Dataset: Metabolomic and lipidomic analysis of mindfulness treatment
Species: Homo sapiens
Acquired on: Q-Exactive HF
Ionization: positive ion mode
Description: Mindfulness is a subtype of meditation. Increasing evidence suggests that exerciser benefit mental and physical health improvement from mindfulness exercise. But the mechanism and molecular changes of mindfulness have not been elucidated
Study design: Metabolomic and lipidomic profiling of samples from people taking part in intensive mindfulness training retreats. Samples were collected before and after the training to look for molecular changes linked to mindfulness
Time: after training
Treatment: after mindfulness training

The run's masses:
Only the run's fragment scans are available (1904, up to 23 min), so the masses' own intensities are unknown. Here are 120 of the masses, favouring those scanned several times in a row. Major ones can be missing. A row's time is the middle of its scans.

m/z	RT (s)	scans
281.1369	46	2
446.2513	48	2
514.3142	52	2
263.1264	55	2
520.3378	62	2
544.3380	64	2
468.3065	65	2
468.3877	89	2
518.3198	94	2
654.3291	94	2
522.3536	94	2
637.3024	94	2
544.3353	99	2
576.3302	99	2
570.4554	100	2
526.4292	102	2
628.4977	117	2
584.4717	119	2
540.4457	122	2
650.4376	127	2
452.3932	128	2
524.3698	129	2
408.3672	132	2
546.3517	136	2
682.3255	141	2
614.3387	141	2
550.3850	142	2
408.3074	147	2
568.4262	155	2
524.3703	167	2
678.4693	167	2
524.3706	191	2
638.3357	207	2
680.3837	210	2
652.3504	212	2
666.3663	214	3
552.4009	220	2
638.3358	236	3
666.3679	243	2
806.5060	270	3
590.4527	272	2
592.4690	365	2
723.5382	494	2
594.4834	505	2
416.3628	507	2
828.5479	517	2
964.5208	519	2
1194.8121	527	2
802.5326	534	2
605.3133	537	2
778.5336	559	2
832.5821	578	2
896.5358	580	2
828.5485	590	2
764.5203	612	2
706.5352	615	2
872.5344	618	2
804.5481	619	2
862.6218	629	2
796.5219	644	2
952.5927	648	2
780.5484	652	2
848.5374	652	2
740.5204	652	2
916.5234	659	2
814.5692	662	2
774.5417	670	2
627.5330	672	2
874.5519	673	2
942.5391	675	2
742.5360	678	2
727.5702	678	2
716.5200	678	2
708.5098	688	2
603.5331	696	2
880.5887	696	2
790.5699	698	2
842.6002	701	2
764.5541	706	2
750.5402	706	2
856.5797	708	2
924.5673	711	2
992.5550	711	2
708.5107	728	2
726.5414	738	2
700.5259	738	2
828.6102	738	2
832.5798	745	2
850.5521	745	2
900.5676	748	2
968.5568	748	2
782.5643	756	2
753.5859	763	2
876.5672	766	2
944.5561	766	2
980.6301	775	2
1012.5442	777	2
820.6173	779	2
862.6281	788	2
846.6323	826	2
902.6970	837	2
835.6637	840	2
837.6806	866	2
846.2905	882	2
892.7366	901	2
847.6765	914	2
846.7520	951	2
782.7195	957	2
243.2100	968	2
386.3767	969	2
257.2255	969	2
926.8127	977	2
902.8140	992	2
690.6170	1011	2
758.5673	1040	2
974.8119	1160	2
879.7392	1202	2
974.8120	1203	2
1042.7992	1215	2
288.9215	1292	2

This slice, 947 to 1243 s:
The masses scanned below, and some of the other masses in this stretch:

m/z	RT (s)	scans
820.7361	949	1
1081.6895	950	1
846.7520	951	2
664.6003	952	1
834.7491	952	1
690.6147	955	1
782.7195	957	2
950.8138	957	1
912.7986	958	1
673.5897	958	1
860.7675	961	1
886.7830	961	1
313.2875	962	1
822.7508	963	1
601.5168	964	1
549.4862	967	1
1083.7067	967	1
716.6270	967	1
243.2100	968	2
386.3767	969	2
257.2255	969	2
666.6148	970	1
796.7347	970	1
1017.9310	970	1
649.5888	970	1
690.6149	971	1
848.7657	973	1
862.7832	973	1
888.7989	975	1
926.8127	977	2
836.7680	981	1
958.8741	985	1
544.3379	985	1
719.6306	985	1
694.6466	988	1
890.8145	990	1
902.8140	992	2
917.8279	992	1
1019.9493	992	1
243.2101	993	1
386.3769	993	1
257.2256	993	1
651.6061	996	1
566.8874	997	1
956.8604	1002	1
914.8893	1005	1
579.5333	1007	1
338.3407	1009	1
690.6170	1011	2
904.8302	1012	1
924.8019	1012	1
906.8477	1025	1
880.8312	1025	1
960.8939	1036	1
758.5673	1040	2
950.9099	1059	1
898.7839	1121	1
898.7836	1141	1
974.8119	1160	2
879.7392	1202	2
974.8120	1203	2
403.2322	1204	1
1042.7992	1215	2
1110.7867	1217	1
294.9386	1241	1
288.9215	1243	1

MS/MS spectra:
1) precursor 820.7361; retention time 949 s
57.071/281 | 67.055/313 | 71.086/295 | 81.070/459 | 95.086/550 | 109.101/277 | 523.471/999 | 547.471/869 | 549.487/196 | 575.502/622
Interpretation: Level 3: TG 48:2 | C51H94O6 | [M+NH4]+.
Assigned peaks: m/z 57.071 C4H9+; m/z 67.055 C5H7+; m/z 71.086 C5H11+; m/z 81.070 C6H9+; m/z 95.086 C7H11+; m/z 109.101 C8H13+; m/z 523.471 C33H63O4+; m/z 547.471 C35H63O4+; m/z 549.487 C35H65O4+; m/z 575.502 C37H67O4+

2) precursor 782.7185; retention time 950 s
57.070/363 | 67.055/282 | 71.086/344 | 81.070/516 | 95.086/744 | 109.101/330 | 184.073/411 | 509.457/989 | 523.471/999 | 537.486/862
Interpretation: Lipid: TG 45:0 (C48H92O6, [M+NH4]+). Sum composition; the individual chains are not resolved.
Assigned peaks: m/z 57.070 C4H9+; m/z 67.055 C5H7+; m/z 71.086 C5H11+; m/z 81.070 C6H9+; m/z 95.086 C7H11+; m/z 109.101 C8H13+; m/z 509.457 C32H61O4+; m/z 523.471 C33H63O4+; m/z 537.486 C34H65O4+

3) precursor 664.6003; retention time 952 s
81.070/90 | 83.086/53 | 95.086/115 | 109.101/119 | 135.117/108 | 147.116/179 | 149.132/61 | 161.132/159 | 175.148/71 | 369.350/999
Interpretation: Fragments are those of a cholesteryl ester. Mass fits CE 18:3, C45H74O2, as [M+NH4]+.
Assigned peaks: m/z 81.070 C6H9+; m/z 83.086 C6H11+; m/z 95.086 C7H11+; m/z 109.101 C8H13+; m/z 135.117 C10H15+; m/z 147.116 C11H15+; m/z 149.132 C11H17+; m/z 161.132 C12H17+; m/z 175.148 C13H19+; m/z 369.350 C27H45+

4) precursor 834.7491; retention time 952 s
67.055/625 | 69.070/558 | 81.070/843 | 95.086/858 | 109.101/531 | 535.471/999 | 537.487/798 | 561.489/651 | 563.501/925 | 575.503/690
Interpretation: [M+NH4]+ of TG 49:2, C52H96O6 (rule-based lipid annotation).
Assigned peaks: m/z 67.055 C5H7+; m/z 69.070 C5H9+; m/z 81.070 C6H9+; m/z 95.086 C7H11+; m/z 109.101 C8H13+; m/z 535.471 C34H63O4+; m/z 537.487 C34H65O4+; m/z 561.489 C36H65O4+; m/z 575.503 C37H67O4+

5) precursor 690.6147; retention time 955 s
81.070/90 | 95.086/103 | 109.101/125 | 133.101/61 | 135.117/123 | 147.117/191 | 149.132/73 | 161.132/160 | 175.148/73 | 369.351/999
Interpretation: Lipid: CE 20:4 (C47H76O2, [M+NH4]+).
Assigned peaks: m/z 81.070 C6H9+; m/z 95.086 C7H11+; m/z 109.101 C8H13+; m/z 133.101 C10H13+; m/z 135.117 C10H15+; m/z 147.117 C11H15+; m/z 149.132 C11H17+; m/z 161.132 C12H17+; m/z 175.148 C13H19+; m/z 369.351 C27H45+

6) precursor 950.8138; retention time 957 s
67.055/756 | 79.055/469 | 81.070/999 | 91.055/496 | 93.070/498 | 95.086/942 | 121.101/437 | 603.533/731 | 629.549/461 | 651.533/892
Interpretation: Level 3: TG 58:7 | C61H104O6 | [M+NH4]+.
Assigned peaks: m/z 67.055 C5H7+; m/z 79.055 C6H7+; m/z 81.070 C6H9+; m/z 91.055 C7H7+; m/z 93.070 C7H9+; m/z 95.086 C7H11+; m/z 121.101 C9H13+; m/z 603.533 C39H71O4+; m/z 629.549 C41H73O4+; m/z 651.533 C43H71O4+

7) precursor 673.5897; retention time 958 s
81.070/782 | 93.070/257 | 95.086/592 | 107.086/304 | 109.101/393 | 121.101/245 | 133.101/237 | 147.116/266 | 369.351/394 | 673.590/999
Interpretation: Appears at about the same time as scan 5, and together they fit one molecule, C47H76O2, as [M+NH4]+ there and [M+H]+ here. Probably CE 20:4, C47H76O2, as [M+H]+. (p = 0.84).
Assigned peaks: m/z 81.070 C6H9+; m/z 93.070 C7H9+; m/z 95.086 C7H11+; m/z 107.086 C8H11+; m/z 109.101 C8H13+; m/z 121.101 C9H13+; m/z 133.101 C10H13+; m/z 147.116 C11H15+; m/z 369.351 C27H45+; m/z 673.590 precursor

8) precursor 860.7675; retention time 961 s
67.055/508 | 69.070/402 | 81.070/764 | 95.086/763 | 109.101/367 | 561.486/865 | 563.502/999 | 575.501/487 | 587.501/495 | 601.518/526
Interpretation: triacylglycerol; TG 51:3; C54H98O6; [M+NH4]+.
Assigned peaks: m/z 67.055 C5H7+; m/z 69.070 C5H9+; m/z 81.070 C6H9+; m/z 95.086 C7H11+; m/z 109.101 C8H13+; m/z 561.486 C36H65O4+; m/z 563.502 C36H67O4+; m/z 575.501 C37H67O4+; m/z 601.518 C39H69O4+

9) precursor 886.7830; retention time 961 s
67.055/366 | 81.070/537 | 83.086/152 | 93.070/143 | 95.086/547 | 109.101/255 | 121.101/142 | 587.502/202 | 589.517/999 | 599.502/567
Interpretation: Lipid: TG 53:4 (C56H100O6, [M+NH4]+). Sum composition; the individual chains are not resolved.
Assigned peaks: m/z 67.055 C5H7+; m/z 81.070 C6H9+; m/z 83.086 C6H11+; m/z 93.070 C7H9+; m/z 95.086 C7H11+; m/z 109.101 C8H13+; m/z 121.101 C9H13+; m/z 587.502 C38H67O4+; m/z 589.517 C38H69O4+; m/z 599.502 C39H67O4+

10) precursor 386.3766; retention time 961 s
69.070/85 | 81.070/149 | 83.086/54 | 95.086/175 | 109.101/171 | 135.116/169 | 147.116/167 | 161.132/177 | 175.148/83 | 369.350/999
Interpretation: Ion formula C27H48N+; adduct and structure open. (p = 1.00). Likely class: Steroids and steroid derivatives.
Assigned peaks: m/z 69.070 C5H9+; m/z 81.070 C6H9+; m/z 83.086 C6H11+; m/z 95.086 C7H11+; m/z 109.101 C8H13+; m/z 135.116 C10H15+; m/z 147.116 C11H15+; m/z 161.132 C12H17+; m/z 175.148 C13H19+; m/z 369.350 C27H45+ (loss of NH3)

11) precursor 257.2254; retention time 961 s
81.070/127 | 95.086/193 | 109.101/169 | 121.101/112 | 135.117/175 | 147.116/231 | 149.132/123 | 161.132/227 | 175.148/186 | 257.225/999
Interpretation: Ion formula C19H29+; adduct and structure open. (p = 1.00). Likely class: Steroids and steroid derivatives.
Assigned peaks: m/z 81.070 C6H9+; m/z 95.086 C7H11+; m/z 109.101 C8H13+; m/z 121.101 C9H13+; m/z 135.117 C10H15+; m/z 147.116 C11H15+; m/z 149.132 C11H17+; m/z 161.132 C12H17+ (loss of C7H12); m/z 175.148 C13H19+ (loss of C6H10); m/z 257.225 precursor
Candidates, with the chance of each: Androstane-3,17-diol, CC12CCC3C(CCC4CC(O)CCC43C)C1CCC2O as [M+H-2H2O]+ 0.17; CC12CCCC1C1CC=C3CC(O)CCC3(C)C1CC2 as [M+H-H2O]+ 0.09; CC12CCCC=C1CCC1C2CCC2(C)C(O)CCC12 as [M+H-H2O]+ 0.09; other 0.65

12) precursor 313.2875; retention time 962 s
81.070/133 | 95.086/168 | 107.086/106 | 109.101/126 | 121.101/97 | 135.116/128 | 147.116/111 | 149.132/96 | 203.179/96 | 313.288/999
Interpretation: Ion formula C23H37+; adduct and structure open. (p = 0.90).
Assigned peaks: m/z 81.070 C6H9+; m/z 95.086 C7H11+; m/z 107.086 C8H11+; m/z 109.101 C8H13+; m/z 121.101 C9H13+; m/z 135.116 C10H15+; m/z 147.116 C11H15+; m/z 149.132 C11H17+; m/z 203.179 C15H23+; m/z 313.288 precursor

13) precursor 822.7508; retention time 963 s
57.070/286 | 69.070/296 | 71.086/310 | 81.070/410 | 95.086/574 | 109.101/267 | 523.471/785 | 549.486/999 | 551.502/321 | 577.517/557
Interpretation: [M+NH4]+ of TG 48:1, C51H96O6 (rule-based lipid annotation).
Assigned peaks: m/z 57.070 C4H9+; m/z 69.070 C5H9+; m/z 71.086 C5H11+; m/z 81.070 C6H9+; m/z 95.086 C7H11+; m/z 109.101 C8H13+; m/z 523.471 C33H63O4+; m/z 549.486 C35H65O4+; m/z 551.502 C35H67O4+; m/z 577.517 C37H69O4+

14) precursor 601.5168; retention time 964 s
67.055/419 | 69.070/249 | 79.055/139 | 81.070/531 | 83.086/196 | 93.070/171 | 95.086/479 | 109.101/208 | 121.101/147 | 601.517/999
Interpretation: Ion formula C39H69O4+; adduct and structure open. (p = 0.99). Likely class: Glycerolipids.
Assigned peaks: m/z 67.055 C5H7+; m/z 69.070 C5H9+; m/z 79.055 C6H7+; m/z 81.070 C6H9+; m/z 83.086 C6H11+; m/z 93.070 C7H9+; m/z 95.086 C7H11+; m/z 109.101 C8H13+; m/z 121.101 C9H13+; m/z 601.517 precursor

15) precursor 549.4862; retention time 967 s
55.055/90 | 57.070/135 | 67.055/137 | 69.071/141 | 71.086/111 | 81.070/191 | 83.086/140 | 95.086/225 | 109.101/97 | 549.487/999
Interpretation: Ion formula C35H65O4+; adduct and structure open. (p = 1.00). Likely class: Glycerolipids.
Assigned peaks: m/z 55.055 C4H7+; m/z 57.070 C4H9+; m/z 67.055 C5H7+; m/z 69.071 C5H9+; m/z 71.086 C5H11+; m/z 81.070 C6H9+; m/z 83.086 C6H11+; m/z 95.086 C7H11+; m/z 109.101 C8H13+; m/z 549.487 precursor

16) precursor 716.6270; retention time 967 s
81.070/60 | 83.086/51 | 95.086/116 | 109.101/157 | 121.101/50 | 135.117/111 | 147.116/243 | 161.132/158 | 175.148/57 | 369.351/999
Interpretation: Fragments with one fitting formula: 161.132 C12H17+, 147.116 C11H15+, 135.117 C10H15+, 121.101 C9H13+, 109.101 C8H13+, 95.086 C7H11+, 83.086 C6H11+, 81.070 C6H9+.

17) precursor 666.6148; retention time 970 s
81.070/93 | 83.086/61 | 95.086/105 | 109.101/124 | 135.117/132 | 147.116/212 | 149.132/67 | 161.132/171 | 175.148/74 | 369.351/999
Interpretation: [M+NH4]+ of CE 18:2, C45H76O2 (rule-based lipid annotation). Double-bond position and branching are not determined.
Assigned peaks: m/z 81.070 C6H9+; m/z 83.086 C6H11+; m/z 95.086 C7H11+; m/z 109.101 C8H13+; m/z 135.117 C10H15+; m/z 147.116 C11H15+; m/z 149.132 C11H17+; m/z 161.132 C12H17+; m/z 175.148 C13H19+; m/z 369.351 C27H45+

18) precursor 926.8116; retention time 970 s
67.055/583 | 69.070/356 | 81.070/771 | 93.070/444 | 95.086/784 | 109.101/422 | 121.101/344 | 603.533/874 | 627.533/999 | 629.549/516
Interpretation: triacylglycerol; TG 56:5; C59H104O6; [M+NH4]+. Only the total of carbons and double bonds is known.
Assigned peaks: m/z 67.055 C5H7+; m/z 69.070 C5H9+; m/z 81.070 C6H9+; m/z 93.070 C7H9+; m/z 95.086 C7H11+; m/z 109.101 C8H13+; m/z 121.101 C9H13+; m/z 603.533 C39H71O4+; m/z 627.533 C41H71O4+; m/z 629.549 C41H73O4+

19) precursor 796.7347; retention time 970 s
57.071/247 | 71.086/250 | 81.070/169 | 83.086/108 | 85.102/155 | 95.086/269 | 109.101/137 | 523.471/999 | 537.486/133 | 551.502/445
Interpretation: Level 3: TG 46:0 | C49H94O6 | [M+NH4]+.
Assigned peaks: m/z 57.071 C4H9+; m/z 71.086 C5H11+; m/z 81.070 C6H9+; m/z 83.086 C6H11+; m/z 85.102 C6H13+; m/z 95.086 C7H11+; m/z 109.101 C8H13+; m/z 523.471 C33H63O4+; m/z 537.486 C34H65O4+; m/z 551.502 C35H67O4+

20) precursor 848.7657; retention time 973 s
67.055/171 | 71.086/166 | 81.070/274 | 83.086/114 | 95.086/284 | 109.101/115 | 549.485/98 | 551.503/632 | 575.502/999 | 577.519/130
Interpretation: [M+NH4]+ of TG 50:2, C53H98O6 (rule-based lipid annotation).
Assigned peaks: m/z 67.055 C5H7+; m/z 71.086 C5H11+; m/z 81.070 C6H9+; m/z 83.086 C6H11+; m/z 95.086 C7H11+; m/z 109.101 C8H13+; m/z 551.503 C35H67O4+; m/z 575.502 C37H67O4+; m/z 577.519 C37H69O4+

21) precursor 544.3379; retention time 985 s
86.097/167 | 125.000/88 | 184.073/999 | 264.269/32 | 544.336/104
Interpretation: A weak lead: LPC 20:4, C28H50NO7P, [M+H]+. (p = 0.53).
Assigned peaks: m/z 86.097 C5H12N+; m/z 125.000 C2H6O4P+; m/z 184.073 C5H15NO4P+; m/z 544.336 precursor

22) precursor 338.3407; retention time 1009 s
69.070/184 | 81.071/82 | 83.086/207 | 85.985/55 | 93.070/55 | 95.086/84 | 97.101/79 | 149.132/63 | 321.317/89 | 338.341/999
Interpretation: Probably FA 22:1 amide, C22H43NO, as [M+H]+. (p = 0.76).
Assigned peaks: m/z 69.070 C5H9+; m/z 81.071 C6H9+; m/z 83.086 C6H11+; m/z 93.070 C7H9+; m/z 95.086 C7H11+; m/z 97.101 C7H13+; m/z 149.132 C11H17+; m/z 321.317 C22H41O+ (loss of NH3); m/z 338.341 precursor

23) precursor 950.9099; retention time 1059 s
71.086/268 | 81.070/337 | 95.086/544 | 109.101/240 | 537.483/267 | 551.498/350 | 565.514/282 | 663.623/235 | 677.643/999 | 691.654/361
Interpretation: Likely formula C60H116O6 ([M+NH4]+, ion C60H120NO6+). (p = 0.94). Likely class: Glycerolipids.
Assigned peaks: m/z 71.086 C5H11+; m/z 81.070 C6H9+; m/z 95.086 C7H11+; m/z 109.101 C8H13+; m/z 677.643 C44H85O4+

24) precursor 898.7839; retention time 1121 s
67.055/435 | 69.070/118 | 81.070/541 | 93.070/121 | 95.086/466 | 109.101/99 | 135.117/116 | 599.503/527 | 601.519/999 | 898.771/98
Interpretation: [M+NH4]+ of TG 54:5, C57H100O6 (rule-based lipid annotation).
Assigned peaks: m/z 67.055 C5H7+; m/z 69.070 C5H9+; m/z 81.070 C6H9+; m/z 93.070 C7H9+; m/z 95.086 C7H11+; m/z 109.101 C8H13+; m/z 135.117 C10H15+; m/z 599.503 C39H67O4+; m/z 601.519 C39H69O4+

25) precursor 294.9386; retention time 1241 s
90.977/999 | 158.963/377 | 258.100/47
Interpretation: Likely salt cluster ion. A better scan would help confirm this. (p = 0.78)

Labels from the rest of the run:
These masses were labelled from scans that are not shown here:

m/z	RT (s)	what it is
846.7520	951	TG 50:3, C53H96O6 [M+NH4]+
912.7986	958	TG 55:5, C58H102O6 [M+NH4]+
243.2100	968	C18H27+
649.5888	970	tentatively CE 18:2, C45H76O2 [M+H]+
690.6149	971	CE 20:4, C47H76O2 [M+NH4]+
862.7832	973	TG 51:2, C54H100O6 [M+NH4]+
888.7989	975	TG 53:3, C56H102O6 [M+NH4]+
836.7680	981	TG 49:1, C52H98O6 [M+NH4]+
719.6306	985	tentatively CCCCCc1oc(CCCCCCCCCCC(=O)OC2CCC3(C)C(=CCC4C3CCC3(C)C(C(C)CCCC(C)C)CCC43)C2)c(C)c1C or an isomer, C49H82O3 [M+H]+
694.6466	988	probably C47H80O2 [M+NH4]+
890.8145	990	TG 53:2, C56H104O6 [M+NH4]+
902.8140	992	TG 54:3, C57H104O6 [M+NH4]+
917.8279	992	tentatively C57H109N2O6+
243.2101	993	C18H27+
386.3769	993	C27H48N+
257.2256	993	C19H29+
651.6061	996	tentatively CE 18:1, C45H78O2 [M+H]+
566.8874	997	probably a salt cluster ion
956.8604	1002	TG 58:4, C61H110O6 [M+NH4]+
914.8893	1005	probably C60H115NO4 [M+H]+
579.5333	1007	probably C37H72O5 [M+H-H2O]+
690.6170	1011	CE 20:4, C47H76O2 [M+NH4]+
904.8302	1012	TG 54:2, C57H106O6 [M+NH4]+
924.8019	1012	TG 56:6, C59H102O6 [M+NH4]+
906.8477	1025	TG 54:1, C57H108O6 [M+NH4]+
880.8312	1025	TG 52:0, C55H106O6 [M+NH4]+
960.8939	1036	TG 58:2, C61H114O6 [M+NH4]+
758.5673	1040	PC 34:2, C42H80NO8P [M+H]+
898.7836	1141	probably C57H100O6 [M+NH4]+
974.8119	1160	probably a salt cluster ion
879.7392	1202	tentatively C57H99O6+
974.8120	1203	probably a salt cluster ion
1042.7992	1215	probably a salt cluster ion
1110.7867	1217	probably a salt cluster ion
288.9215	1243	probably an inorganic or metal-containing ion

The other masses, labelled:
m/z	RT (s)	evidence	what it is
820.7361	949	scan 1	TG 48:2, C51H94O6 [M+NH4]+
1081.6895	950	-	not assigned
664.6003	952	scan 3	CE 18:3, C45H74O2 [M+NH4]+
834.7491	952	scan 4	TG 49:2, C52H96O6 [M+NH4]+
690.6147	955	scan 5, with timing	probably [M+NH4]+ of the molecule that gives 673.5897 (likely CE 20:4)
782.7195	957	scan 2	TG 45:0, C48H92O6 [M+NH4]+
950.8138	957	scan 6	TG 58:7, C61H104O6 [M+NH4]+
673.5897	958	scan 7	likely CE 20:4, C47H76O2 [M+H]+
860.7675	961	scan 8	TG 51:3, C54H98O6 [M+NH4]+
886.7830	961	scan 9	TG 53:4, C56H100O6 [M+NH4]+
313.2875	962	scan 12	C23H37+
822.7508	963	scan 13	TG 48:1, C51H96O6 [M+NH4]+
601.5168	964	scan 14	C39H69O4+
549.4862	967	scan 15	C35H65O4+
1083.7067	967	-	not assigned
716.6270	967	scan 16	not assigned
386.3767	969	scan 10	C27H48N+
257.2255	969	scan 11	C19H29+
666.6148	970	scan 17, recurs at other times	CE 18:2, C45H76O2 [M+NH4]+ (perhaps background, or a peak's tail)
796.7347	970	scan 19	TG 46:0, C49H94O6 [M+NH4]+
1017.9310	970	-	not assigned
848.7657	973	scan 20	TG 50:2, C53H98O6 [M+NH4]+
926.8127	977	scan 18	TG 56:5, C59H104O6 [M+NH4]+
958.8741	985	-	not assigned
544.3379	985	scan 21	tentatively LPC 20:4, C28H50NO7P [M+H]+
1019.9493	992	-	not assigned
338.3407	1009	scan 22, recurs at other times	likely FA 22:1 amide, C22H43NO [M+H]+, usually a lab contaminant (perhaps background, or a peak's tail)
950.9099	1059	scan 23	probably C60H116O6 [M+NH4]+
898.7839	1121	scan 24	TG 54:5, C57H100O6 [M+NH4]+
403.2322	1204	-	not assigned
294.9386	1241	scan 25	probably a salt cluster ion

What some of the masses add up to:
- At 958 s, 2 masses probably come from one molecule, likely CE 20:4 (C47H76O2): 673.5897 [M+H]+ and 690.6147 [M+NH4]+.